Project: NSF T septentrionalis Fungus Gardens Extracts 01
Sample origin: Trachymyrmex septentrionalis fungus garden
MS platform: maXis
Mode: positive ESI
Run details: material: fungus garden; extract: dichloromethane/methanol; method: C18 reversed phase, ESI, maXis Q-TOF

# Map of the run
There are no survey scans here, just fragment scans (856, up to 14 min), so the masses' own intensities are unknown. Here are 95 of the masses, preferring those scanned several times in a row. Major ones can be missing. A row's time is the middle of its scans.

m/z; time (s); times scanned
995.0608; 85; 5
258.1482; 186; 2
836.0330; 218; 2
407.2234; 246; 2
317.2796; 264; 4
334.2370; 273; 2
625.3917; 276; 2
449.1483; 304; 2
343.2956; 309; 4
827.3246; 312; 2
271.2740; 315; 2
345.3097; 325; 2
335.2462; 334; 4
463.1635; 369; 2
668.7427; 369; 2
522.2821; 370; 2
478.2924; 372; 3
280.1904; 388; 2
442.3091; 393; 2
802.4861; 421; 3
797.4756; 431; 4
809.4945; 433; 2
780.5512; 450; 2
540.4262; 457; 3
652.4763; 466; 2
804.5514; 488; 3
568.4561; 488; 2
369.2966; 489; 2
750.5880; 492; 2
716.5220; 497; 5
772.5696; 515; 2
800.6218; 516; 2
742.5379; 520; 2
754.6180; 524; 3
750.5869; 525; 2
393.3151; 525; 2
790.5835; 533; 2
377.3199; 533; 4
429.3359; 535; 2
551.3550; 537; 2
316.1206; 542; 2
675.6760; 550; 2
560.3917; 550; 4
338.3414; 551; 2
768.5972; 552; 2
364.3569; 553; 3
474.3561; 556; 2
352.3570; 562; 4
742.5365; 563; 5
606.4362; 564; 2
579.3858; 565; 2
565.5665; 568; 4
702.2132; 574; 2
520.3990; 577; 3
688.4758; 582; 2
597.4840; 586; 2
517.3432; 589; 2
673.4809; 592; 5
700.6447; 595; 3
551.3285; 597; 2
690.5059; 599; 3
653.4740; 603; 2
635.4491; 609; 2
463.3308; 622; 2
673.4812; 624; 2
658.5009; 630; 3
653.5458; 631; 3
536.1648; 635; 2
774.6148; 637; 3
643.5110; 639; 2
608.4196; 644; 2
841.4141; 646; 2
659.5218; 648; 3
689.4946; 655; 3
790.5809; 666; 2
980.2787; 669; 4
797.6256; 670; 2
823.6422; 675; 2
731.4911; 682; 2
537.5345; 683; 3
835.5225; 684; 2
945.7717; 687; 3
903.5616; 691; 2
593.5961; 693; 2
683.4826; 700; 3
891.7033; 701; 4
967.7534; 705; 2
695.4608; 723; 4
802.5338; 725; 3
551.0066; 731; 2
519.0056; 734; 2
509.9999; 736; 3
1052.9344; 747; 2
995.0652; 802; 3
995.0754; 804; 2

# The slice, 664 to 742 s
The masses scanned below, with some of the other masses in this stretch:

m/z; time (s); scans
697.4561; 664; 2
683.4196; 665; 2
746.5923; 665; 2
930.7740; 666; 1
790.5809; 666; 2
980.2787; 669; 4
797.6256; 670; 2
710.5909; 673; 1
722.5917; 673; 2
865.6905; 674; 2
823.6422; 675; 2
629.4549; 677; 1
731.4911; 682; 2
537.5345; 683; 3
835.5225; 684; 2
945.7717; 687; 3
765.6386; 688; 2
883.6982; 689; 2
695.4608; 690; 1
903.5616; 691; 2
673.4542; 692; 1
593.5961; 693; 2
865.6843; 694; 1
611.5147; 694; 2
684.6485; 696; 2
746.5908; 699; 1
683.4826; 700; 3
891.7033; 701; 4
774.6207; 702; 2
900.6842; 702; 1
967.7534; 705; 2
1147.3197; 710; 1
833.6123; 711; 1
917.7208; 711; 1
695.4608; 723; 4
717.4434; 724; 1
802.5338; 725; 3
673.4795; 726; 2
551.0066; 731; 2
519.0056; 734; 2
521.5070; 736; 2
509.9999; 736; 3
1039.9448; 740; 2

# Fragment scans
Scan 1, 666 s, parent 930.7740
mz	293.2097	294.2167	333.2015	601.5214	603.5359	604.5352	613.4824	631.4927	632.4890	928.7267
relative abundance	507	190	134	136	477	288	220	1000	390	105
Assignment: The ion is C57H104NO8+. Likely class: Glycerolipids.

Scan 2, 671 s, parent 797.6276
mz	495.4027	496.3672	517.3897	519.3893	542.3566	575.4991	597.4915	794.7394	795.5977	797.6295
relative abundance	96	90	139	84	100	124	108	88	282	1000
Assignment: Unknown.

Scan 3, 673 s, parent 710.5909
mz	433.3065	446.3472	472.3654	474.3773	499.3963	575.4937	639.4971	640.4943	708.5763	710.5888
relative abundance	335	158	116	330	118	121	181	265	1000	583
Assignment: Best ion formula, uncertain: C42H80NO7+.

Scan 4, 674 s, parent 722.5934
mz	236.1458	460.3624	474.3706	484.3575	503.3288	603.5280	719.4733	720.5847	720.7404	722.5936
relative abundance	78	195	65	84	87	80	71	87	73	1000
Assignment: Best ion formula, uncertain: C43H80NO7+.

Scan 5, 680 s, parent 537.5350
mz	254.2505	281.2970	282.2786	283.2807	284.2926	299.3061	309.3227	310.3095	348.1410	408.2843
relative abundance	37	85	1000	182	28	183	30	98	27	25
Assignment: Tentatively N-[2-(hexadecanoylamino)ethyl]hexadecanamide, CCCCCCCCCCCCCCCC(=O)NCCNC(=O)CCCCCCCCCCCCCCC or a related isomer (C34H68N2O2, [M+H]+). A better scan would help confirm this.

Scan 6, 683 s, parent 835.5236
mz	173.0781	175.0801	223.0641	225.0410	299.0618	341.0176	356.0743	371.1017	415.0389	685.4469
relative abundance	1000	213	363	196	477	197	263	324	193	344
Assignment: Reads as siloxane background ion. A better scan would help confirm this.

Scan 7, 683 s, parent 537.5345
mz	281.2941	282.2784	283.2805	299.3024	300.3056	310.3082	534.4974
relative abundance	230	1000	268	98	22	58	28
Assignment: Likely formula C34H68N2O2 ([M+H]+, ion C34H69N2O2+). A better scan would help confirm this.
Possible structures for C34H68N2O2 [M+H]+ (probability): N-[2-(hexadecanoylamino)ethyl]hexadecanamide, CCCCCCCCCCCCCCCC(=O)NCCNC(=O)CCCCCCCCCCCCCCC 0.45; none of these 0.55

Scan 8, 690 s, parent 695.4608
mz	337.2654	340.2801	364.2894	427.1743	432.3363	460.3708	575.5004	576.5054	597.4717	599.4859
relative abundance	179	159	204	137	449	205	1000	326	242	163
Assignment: Best ion formula, uncertain: C37H69NaO8P+.

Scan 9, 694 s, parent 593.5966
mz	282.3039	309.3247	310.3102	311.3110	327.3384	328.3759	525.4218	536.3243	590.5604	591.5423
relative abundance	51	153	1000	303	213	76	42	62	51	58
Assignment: Likely formula C38H76N2O2 ([M+H]+, ion C38H77N2O2+). A better scan would help confirm this.
Possible structures for C38H76N2O2 [M+H]+ (probability): CCCCCCCCCCCCCCCCCC(=O)NCCNC(=O)CCCCCCCCCCCCCCCCC 0.41; CC(C)CCCCCCCCCCCCCCC(=O)NCCNC(=O)CCCCCCCCCCCCCCC(C)C 0.07; none of these 0.52

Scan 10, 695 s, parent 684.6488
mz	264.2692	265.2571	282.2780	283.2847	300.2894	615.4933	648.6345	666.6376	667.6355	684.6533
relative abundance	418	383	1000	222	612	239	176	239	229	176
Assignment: Losses from the precursor: H2O to 666.6376. Likely formula C42H85NO5 ([M+H]+, ion C42H86NO5+).

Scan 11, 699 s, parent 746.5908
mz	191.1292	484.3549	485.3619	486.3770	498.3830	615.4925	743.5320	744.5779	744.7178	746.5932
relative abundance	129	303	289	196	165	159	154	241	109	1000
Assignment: Best ion formula, uncertain: C45H80NO7+.

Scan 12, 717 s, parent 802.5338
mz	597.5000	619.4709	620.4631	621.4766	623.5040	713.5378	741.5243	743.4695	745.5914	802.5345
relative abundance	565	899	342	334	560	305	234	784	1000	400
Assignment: Best ion formula, uncertain: C44H78NNaO8P+. A better scan would help confirm this.

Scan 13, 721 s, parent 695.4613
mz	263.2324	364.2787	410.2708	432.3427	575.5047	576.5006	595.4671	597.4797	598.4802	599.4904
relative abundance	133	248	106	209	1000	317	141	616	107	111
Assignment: The ion is C37H69NaO8P+.

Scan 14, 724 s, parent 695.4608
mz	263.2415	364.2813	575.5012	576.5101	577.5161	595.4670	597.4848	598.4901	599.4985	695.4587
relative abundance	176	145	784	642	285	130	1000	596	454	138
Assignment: Losses from the precursor: H3PO4 to 597.4848. Likely the lipid PA 34:2 (C37H69O8P, [M+Na]+).

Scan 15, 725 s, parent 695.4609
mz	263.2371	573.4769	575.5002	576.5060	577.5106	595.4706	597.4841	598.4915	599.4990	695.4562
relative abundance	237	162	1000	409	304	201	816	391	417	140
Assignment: Losses from the precursor: H3PO4 to 597.4841. Likely formula C37H69O8P ([M+Na]+, ion C37H69NaO8P+). Likely class: Glycerophospholipids.

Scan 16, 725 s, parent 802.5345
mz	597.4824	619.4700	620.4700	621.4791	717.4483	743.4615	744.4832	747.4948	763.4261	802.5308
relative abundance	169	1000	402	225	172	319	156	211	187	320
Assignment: Losses from the precursor: C3H9N to 743.4615. Likely the lipid PC 36:5 (C44H78NO8P, [M+Na]+).

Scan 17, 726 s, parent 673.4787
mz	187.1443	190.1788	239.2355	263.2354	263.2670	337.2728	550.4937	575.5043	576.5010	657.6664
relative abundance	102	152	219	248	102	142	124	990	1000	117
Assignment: Appears at about the same time as scan 14, and the two masses fit one molecule, C37H69O8P, as [M+Na]+ there and [M+H]+ here. That would make the ion C37H70O8P+.

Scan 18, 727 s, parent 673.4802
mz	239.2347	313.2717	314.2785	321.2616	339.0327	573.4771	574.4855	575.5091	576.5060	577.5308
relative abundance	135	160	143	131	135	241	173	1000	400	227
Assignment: Appears at about the same time as scan 14, and together they fit one molecule, C37H69O8P, as [M+Na]+ there and [M+H]+ here. That would make the ion C37H70O8P+.

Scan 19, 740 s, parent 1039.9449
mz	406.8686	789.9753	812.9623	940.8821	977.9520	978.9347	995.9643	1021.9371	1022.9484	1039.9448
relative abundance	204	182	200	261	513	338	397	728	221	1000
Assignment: Losses from the precursor: H2O to 1021.9371.

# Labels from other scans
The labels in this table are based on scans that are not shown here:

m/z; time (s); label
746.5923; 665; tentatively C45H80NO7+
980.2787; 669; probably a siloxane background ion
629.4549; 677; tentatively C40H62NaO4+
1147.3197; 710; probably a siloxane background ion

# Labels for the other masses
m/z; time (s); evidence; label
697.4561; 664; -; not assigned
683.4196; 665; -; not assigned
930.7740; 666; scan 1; C57H104NO8+
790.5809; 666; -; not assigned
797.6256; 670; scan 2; not assigned
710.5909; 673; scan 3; tentatively C42H80NO7+
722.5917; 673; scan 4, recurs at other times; tentatively C43H80NO7+ (perhaps background, or a peak's tail)
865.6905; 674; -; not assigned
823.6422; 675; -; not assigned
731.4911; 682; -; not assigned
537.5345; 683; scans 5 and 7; tentatively N-[2-(hexadecanoylamino)ethyl]hexadecanamide or an isomer, C34H68N2O2 [M+H]+, usually a lab contaminant
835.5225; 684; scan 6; probably a siloxane background ion
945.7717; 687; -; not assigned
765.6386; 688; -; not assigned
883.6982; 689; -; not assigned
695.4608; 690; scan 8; tentatively C37H69NaO8P+
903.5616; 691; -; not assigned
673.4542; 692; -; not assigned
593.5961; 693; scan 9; probably C38H76N2O2 [M+H]+
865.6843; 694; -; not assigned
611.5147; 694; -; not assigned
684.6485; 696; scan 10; probably C42H85NO5 [M+H]+
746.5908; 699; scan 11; tentatively C45H80NO7+
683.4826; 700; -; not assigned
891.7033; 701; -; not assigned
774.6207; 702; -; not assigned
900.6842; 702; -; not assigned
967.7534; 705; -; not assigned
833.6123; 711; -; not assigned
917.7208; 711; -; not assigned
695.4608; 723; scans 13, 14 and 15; likely PA 34:2, C37H69O8P [M+Na]+
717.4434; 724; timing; probably [M+2Na-H]+ of the molecule that gives 695.4608 (likely PA 34:2)
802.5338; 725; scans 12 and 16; likely PC 36:5, C44H78NO8P [M+Na]+
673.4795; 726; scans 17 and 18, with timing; probably [M+H]+ of the molecule that gives 695.4608 (likely PA 34:2)
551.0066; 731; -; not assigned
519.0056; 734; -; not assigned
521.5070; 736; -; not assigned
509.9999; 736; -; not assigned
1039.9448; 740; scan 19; not assigned

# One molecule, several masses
- At 723 s, 3 masses probably come from one molecule, likely PA 34:2 (C37H69O8P): 695.4608 [M+Na]+, 673.4795 [M+H]+ and 717.4434 [M+2Na-H]+.